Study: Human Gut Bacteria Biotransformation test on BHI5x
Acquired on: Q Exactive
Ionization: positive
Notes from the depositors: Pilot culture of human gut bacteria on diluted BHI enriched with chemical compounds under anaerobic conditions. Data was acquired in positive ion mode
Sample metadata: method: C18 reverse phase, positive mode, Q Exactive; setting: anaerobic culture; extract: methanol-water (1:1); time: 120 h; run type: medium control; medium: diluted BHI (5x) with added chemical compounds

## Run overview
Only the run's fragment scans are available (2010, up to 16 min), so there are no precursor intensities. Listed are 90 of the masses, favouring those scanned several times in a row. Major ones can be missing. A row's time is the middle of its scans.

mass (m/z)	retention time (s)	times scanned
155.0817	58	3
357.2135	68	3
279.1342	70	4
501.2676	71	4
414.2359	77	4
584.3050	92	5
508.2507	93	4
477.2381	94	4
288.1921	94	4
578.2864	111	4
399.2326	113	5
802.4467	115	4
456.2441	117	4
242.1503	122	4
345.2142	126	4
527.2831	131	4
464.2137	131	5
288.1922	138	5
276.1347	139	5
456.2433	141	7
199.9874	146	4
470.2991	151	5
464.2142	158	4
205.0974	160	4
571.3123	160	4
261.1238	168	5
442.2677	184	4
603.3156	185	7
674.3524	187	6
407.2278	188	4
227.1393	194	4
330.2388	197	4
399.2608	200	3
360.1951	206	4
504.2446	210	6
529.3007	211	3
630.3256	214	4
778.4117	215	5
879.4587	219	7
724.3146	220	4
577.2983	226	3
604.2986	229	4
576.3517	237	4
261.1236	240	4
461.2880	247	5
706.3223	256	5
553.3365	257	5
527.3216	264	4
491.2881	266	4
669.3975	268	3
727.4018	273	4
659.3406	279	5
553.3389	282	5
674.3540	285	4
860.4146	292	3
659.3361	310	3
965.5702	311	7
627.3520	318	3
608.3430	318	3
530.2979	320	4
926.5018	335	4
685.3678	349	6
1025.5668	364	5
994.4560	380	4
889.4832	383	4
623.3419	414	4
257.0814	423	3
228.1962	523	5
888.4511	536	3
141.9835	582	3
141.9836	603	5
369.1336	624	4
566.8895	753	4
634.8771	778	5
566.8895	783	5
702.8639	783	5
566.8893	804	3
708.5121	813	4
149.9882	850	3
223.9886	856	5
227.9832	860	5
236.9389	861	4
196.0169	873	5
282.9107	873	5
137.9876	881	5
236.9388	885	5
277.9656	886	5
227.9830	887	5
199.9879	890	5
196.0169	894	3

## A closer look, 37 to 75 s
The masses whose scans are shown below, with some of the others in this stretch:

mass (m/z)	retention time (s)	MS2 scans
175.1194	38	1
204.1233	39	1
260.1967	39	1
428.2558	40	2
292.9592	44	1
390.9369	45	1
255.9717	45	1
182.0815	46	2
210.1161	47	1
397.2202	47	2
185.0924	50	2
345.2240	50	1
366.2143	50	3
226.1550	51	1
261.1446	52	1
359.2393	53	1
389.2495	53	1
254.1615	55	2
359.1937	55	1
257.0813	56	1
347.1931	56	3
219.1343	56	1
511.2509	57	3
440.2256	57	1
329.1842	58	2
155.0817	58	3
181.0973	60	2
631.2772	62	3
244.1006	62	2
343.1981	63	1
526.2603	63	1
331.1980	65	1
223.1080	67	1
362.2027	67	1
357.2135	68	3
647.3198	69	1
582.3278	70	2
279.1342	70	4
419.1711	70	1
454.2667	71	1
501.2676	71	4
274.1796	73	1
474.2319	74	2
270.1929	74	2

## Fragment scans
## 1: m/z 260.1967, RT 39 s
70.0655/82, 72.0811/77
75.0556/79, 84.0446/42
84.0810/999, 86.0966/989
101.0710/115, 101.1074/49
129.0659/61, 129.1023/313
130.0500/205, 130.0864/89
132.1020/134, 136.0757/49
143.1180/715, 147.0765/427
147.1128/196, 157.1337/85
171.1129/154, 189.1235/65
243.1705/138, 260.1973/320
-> Ion C12H26N3O3+, likely [M+H]+ of C12H25N3O3; structure open. Likely class: Carboxylic acids and derivatives.
Structure candidates for C12H25N3O3 [M+H]+, most likely first: isoleucyl-lysine, CCC(C)C(N)C(=O)NC(CCCCN)C(=O)O 0.17; leucyllysine, CC(C)CC(N)C(=O)NC(CCCCN)C(=O)O 0.10; H-Lys-Leu-OH, CC(C)CC(NC(=O)C(N)CCCCN)C(=O)O 0.04; Lysyl-Isoleucine, CCC(C)C(NC(=O)C(N)CCCCN)C(=O)O 0.04; other 0.65
Peaks: 70.0655: C4H8N+; 72.0811: C4H10N+; 75.0556: C2H7N2O+; 84.0446: C4H6NO+; 84.0810: C5H10N+; 86.0966: C5H12N+; 101.0710: C4H9N2O+; 101.1074: C5H13N2+; 129.0659: C5H9N2O2+; 129.1023: C6H13N2O+; 130.0500: C5H8NO3+; 130.0864: C6H12NO2+; 132.1020: C6H14NO2+; 136.0757: C8H10NO+; 143.1180: C7H15N2O+; 147.0765: C5H11N2O3+; 147.1128: C6H15N2O2+; 157.1337: C8H17N2O+; 171.1129: C8H15N2O2+ (loss of C4H11NO); 189.1235: C8H17N2O3+ (loss of C4H9N); 243.1705: C12H23N2O3+ (loss of NH3); 260.1973: C12H26N3O3+ precursor

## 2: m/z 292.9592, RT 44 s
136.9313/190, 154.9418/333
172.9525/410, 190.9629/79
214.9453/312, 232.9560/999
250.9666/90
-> Reads as inorganic or metal-containing ion.

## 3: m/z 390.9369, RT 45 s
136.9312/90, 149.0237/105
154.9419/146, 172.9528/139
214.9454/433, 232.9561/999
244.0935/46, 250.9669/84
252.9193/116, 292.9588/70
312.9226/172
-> Reads as inorganic or metal-containing ion.

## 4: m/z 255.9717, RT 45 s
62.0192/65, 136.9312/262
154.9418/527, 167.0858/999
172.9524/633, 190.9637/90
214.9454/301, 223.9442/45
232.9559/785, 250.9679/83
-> Reads as inorganic or metal-containing ion.

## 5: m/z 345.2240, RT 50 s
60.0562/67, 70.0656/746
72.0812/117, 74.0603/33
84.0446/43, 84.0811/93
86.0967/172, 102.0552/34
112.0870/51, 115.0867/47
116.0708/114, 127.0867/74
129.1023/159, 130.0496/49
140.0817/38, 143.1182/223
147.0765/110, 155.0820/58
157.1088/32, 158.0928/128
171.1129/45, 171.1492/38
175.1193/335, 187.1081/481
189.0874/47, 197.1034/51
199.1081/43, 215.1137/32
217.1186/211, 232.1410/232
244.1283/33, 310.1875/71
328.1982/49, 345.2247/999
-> Ion C14H29N6O4+, likely [M+H]+ of C14H28N6O4; structure open. Likely class: Polypeptides.
Peaks: 70.0656: C4H8N+; 72.0812: C4H10N+; 74.0603: C3H8NO+; 84.0446: C4H6NO+; 84.0811: C5H10N+; 86.0967: C5H12N+; 102.0552: C4H8NO2+; 112.0870: C5H10N3+; 115.0867: C5H11N2O+; 116.0708: C5H10NO2+; 127.0867: C6H11N2O+; 129.1023: C6H13N2O+; 130.0496: C5H8NO3+; 140.0817: C6H10N3O+; 143.1182: C7H15N2O+; 147.0765: C5H11N2O3+; 155.0820: C7H11N2O2+; 157.1088: C6H13N4O+; 158.0928: C6H12N3O2+; 171.1129: C8H15N2O2+; 171.1492: C9H19N2O+; 175.1193: C6H15N4O2+; 187.1081: C8H15N2O3+; 189.0874: C7H13N2O4+; 197.1034: C8H13N4O2+; 199.1081: C9H15N2O3+; 215.1137: C8H15N4O3+; 217.1186: C9H17N2O4+; 232.1410: C8H18N5O3+; 310.1875: C14H24N5O3+ (loss of H2O + NH3); 328.1982: C14H26N5O4+ (loss of NH3); 345.2247: C14H29N6O4+ precursor

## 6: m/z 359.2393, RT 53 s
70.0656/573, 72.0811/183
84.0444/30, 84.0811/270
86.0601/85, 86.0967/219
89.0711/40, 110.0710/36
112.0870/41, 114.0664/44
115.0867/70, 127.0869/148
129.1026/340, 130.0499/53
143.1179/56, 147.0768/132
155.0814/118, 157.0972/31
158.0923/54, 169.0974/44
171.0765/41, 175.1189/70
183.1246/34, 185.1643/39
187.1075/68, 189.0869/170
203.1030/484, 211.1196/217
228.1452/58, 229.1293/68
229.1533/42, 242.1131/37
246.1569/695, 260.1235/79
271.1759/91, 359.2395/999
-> Best ion formula, uncertain: C15H31N6O4+.
Peaks: 70.0656: C4H8N+; 72.0811: C4H10N+; 84.0444: C4H6NO+; 84.0811: C5H10N+; 86.0601: C4H8NO+; 86.0967: C5H12N+; 89.0711: C3H9N2O+; 110.0710: C5H8N3+; 112.0870: C5H10N3+; 114.0664: C4H8N3O+; 115.0867: C5H11N2O+; 127.0869: C6H11N2O+; 129.1026: C6H13N2O+; 130.0499: C5H8NO3+; 143.1179: C7H15N2O+; 147.0768: C5H11N2O3+; 155.0814: C7H11N2O2+; 157.0972: C7H13N2O2+; 158.0923: C6H12N3O2+; 169.0974: C8H13N2O2+; 171.0765: C7H11N2O3+; 175.1189: C6H15N4O2+; 183.1246: C8H15N4O+; 185.1643: C10H21N2O+; 187.1075: C8H15N2O3+; 189.0869: C7H13N2O4+; 203.1030: C8H15N2O4+; 211.1196: C9H15N4O2+; 228.1452: C9H18N5O2+; 229.1293: C9H17N4O3+; 242.1131: C10H16N3O4+; 246.1569: C9H20N5O3+; 260.1235: C8H16N6O4+•; 271.1759: C12H23N4O3+ (loss of C3H8N2O); 359.2395: C15H31N6O4+ precursor

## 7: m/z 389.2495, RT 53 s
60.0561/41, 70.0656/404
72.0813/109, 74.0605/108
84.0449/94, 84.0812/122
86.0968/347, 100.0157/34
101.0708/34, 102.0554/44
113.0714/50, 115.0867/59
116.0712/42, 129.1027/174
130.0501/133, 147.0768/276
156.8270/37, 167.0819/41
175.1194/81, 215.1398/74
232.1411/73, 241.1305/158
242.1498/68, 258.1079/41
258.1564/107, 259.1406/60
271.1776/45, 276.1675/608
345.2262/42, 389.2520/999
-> Low-mass fragments fit 167.0819 C8H11N2O2+, 147.0768 C5H11N2O3+, 130.0501 C5H8NO3+, 129.1027 C6H13N2O+, 116.0712 C5H10NO2+, 115.0867 C5H11N2O+, 113.0714 C5H9N2O+, 102.0554 C4H8NO2+, 101.0708 C4H9N2O+, 86.0968 C5H12N+, 84.0812 C5H10N+, 84.0449 C4H6NO+, 74.0605 C3H8NO+, 72.0813 C4H10N+, 70.0656 C4H8N+. No confident formula. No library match.

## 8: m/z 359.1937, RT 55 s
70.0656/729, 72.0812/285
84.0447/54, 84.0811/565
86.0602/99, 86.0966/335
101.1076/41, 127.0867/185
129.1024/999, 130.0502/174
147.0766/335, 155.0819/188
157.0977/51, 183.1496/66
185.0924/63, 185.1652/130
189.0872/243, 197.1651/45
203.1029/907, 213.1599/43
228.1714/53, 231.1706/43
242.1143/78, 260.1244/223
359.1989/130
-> Ion C15H27N4O6+, likely [M+H]+ of C15H26N4O6; structure open.
Structure candidates for C15H26N4O6 [M+H]+, most likely first: CC(C)C(N)C(=O)NCC(=O)N1CCCC1C(=O)NC(CO)C(=O)O (in silico) 0.15; CC(C)C(NC(=O)CN)C(=O)N1CCCC1C(=O)NC(CO)C(=O)O (in silico) 0.03; other 0.82
Peaks: 70.0656: C4H8N+; 72.0812: C4H10N+; 84.0447: C4H6NO+; 84.0811: C5H10N+; 86.0602: C4H8NO+; 86.0966: C5H12N+; 101.1076: C5H13N2+; 127.0867: C6H11N2O+; 129.1024: C6H13N2O+; 130.0502: C5H8NO3+; 147.0766: C5H11N2O3+; 155.0819: C7H11N2O2+; 157.0977: C7H13N2O2+; 183.1496: C10H19N2O+; 185.0924: C8H13N2O3+; 185.1652: C10H21N2O+; 189.0872: C7H13N2O4+; 197.1651: C11H21N2O+; 203.1029: C8H15N2O4+; 213.1599: C11H21N2O2+; 228.1714: C11H22N3O2+; 231.1706: C11H23N2O3+; 242.1143: C10H16N3O4+; 260.1244: C10H18N3O5+ (loss of C5H9NO)

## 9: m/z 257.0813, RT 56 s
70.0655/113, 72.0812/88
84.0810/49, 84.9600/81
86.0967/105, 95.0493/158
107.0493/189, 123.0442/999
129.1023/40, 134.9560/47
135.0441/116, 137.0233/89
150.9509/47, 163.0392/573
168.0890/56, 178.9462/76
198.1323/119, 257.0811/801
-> Low-mass fragments fit 123.0442 C7H7O2+, 107.0493 C7H7O+, 95.0493 C6H7O+, 86.0967 C5H12N+, 72.0812 C4H10N+, 70.0655 C4H8N+. No confident formula. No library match.

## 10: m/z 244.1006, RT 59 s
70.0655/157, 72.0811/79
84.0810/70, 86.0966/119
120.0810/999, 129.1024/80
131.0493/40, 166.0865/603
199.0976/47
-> Formula only (level 4): C11H17NO3S, [M+H]+.
Peaks: 70.0655: C4H8N+; 72.0811: C4H10N+; 84.0810: C5H10N+; 86.0966: C5H12N+; 120.0810: C8H10N+; 131.0493: C9H7O+; 166.0865: C9H12NO2+ (loss of C2H6OS)

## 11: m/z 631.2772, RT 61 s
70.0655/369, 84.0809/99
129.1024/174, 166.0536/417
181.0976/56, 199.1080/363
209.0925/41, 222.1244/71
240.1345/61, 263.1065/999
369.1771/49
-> Ion C26H43N6O10S+, likely [M+H]+ of C26H42N6O10S; structure open.
Structure candidates for C26H42N6O10S [M+H]+, most likely first: CS(=O)CCC(NC(=O)C1CCCN1C(=O)C(CCC(=O)O)NC(=O)C(CCCCN)NC(=O)C1CCC(=O)N1)C(=O)O (in silico) 0.21; other 0.79
Peaks: 70.0655: C4H8N+; 84.0809: C5H10N+; 129.1024: C6H13N2O+; 166.0536: C5H12NO3S+; 181.0976: C9H13N2O2+; 199.1080: C9H15N2O3+; 209.0925: C10H13N2O3+; 222.1244: C11H16N3O2+; 240.1345: C11H18N3O3+

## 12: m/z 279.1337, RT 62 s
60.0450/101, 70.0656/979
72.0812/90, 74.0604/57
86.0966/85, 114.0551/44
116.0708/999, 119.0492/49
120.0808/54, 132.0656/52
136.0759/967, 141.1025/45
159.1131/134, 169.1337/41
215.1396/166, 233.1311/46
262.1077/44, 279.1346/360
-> Ion C14H19N2O4+, likely [M+H]+ of C14H18N2O4; structure open.
Peaks: 60.0450: C2H6NO+; 70.0656: C4H8N+; 72.0812: C4H10N+; 74.0604: C3H8NO+; 86.0966: C5H12N+; 114.0551: C5H8NO2+; 116.0708: C5H10NO2+; 119.0492: C8H7O+; 120.0808: C8H10N+; 132.0656: C5H10NO3+; 136.0759: C8H10NO+; 141.1025: C7H13N2O+; 159.1131: C7H15N2O2+; 262.1077: C14H16NO4+ (loss of NH3); 279.1346: C14H19N2O4+ precursor

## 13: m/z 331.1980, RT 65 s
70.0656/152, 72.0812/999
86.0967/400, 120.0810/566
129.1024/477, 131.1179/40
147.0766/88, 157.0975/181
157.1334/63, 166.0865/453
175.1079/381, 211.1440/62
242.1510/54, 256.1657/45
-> Ion C14H27N4O5+, likely [M+H]+ of C14H26N4O5; structure open.
Peaks: 70.0656: C4H8N+; 72.0812: C4H10N+; 86.0967: C5H12N+; 120.0810: C8H10N+; 129.1024: C6H13N2O+; 131.1179: C6H15N2O+; 147.0766: C5H11N2O3+; 157.0975: C7H13N2O2+; 157.1334: C8H17N2O+; 166.0865: C9H12NO2+; 175.1079: C7H15N2O3+; 211.1440: C11H19N2O2+; 242.1510: C11H20N3O3+ (loss of C3H7NO2); 256.1657: C12H22N3O3+ (loss of C2H5NO2)

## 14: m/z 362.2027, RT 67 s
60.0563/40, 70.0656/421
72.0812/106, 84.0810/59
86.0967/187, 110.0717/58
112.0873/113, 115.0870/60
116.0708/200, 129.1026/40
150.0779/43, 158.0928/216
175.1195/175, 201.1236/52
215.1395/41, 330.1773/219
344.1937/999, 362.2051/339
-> Neutral losses: CH4O to 330.1773. Ranked ion formulas (unconfirmed): C14H28N5O6+, score 0.52. If right, neutral C14H27N5O6, [M+H]+. Under C14H28N5O6+: peaks explained: 344.1937 C14H26N5O5+, 330.1773 C13H24N5O5+, 215.1395 C10H19N2O3+, 201.1236 C9H17N2O3+, 175.1195 C6H15N4O2+, 158.0928 C6H12N3O2+, 150.0779 C6H8N5+, 129.1026 C6H13N2O+, 116.0708 C5H10NO2+, 115.0870 C5H11N2O+, 112.0873 C5H10N3+, 110.0717 C5H8N3+, 86.0967 C5H12N+, 84.0810 C5H10N+, 72.0812 C4H10N+, 70.0656 C4H8N+. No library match.

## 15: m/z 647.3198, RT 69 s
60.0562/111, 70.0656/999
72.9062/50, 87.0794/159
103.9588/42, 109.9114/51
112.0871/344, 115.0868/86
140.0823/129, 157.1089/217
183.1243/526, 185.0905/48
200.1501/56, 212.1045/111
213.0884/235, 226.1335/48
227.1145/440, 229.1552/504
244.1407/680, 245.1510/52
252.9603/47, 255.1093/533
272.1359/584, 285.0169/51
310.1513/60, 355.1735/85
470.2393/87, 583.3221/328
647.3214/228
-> Composition C26H47N8O9S+; not identified further.
Peaks: 70.0656: C4H8N+; 112.0871: C5H10N3+; 115.0868: C5H11N2O+; 140.0823: C6H10N3O+; 157.1089: C6H13N4O+; 183.1243: C8H15N4O+; 200.1501: C8H18N5O+; 227.1145: C9H15N4O3+; 229.1552: C11H21N2O3+; 244.1407: C9H18N5O3+; 245.1510: C12H17N6+; 255.1093: C10H15N4O4+; 272.1359: C10H18N5O4+; 647.3214: C26H47N8O9S+ precursor

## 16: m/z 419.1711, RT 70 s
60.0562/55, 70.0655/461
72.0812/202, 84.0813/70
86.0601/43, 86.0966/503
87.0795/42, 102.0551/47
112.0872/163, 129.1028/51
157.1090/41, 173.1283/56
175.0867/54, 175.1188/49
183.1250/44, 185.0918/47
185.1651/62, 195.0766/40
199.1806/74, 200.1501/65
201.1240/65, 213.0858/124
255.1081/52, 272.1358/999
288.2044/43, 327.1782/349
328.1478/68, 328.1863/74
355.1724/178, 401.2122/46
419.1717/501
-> Low-mass fragments fit 129.1028 C6H13N2O+, 112.0872 C5H10N3+, 86.0966 C5H12N+, 84.0813 C5H10N+, 72.0812 C4H10N+, 70.0655 C4H8N+. No confident formula. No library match.

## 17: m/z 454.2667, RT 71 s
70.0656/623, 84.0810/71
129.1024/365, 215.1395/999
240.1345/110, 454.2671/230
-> Ion C21H36N5O6+, likely [M+H]+ of C21H35N5O6; structure open.
Structure candidates for C21H35N5O6 [M+H]+, most likely first: CC(C)C(NC(=O)C1CCCN1C(=O)C(CCCCN)NC(=O)C1CCC(=O)N1)C(=O)O (in silico) 0.21; other 0.79
Peaks: 70.0656: C4H8N+; 84.0810: C5H10N+; 129.1024: C6H13N2O+; 215.1395: C10H19N2O3+; 240.1345: C11H18N3O3+; 454.2671: C21H36N5O6+ precursor

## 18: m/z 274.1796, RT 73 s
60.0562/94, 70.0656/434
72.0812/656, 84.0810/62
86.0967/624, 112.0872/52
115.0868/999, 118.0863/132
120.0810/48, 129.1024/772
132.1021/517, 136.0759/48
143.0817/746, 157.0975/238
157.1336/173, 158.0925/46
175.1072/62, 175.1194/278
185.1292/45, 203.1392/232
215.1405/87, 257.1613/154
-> Low-mass fragments fit 132.1021 C6H14NO2+, 118.0863 C5H12NO2+, 112.0872 C5H10N3+, 86.0967 C5H12N+, 84.0810 C5H10N+, 72.0812 C4H10N+, 70.0656 C4H8N+. No confident formula. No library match.

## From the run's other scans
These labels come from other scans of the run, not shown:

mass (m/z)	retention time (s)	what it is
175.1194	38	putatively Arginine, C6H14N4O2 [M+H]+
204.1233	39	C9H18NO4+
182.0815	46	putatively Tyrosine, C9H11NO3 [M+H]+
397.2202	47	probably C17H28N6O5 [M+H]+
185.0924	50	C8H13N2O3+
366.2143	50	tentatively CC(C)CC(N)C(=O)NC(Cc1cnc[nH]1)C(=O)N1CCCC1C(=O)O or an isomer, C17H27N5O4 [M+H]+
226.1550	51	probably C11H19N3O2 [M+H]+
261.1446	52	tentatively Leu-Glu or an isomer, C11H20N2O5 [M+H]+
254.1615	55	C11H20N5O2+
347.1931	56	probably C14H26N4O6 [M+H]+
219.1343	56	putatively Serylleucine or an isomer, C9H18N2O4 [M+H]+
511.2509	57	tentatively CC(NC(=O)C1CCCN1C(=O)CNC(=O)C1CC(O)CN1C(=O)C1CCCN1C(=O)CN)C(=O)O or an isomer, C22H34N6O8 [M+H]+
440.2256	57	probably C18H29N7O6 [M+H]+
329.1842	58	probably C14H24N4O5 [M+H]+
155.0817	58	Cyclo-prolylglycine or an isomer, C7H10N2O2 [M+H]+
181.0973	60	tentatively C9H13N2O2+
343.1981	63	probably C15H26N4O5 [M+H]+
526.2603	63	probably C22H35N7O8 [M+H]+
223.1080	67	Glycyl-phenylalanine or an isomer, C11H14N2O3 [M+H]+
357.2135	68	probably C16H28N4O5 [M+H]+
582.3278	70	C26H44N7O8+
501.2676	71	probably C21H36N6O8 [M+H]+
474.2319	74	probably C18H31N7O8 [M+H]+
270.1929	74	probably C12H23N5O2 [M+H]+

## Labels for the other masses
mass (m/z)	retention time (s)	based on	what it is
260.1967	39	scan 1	probably C12H25N3O3 [M+H]+
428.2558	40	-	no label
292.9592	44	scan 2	probably an inorganic or metal-containing ion
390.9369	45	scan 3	probably an inorganic or metal-containing ion
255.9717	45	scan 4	probably an inorganic or metal-containing ion
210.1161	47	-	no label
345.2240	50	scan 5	probably C14H28N6O4 [M+H]+
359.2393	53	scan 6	tentatively C15H31N6O4+
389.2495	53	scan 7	no label
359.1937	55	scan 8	probably C15H26N4O6 [M+H]+
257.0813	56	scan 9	no label
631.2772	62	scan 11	probably C26H42N6O10S [M+H]+
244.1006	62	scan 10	probably C11H17NO3S [M+H]+
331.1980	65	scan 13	probably C14H26N4O5 [M+H]+
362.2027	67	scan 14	no label
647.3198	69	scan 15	C26H47N8O9S+
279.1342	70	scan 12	probably C14H18N2O4 [M+H]+
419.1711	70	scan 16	no label
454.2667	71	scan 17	probably C21H35N5O6 [M+H]+
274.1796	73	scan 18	no label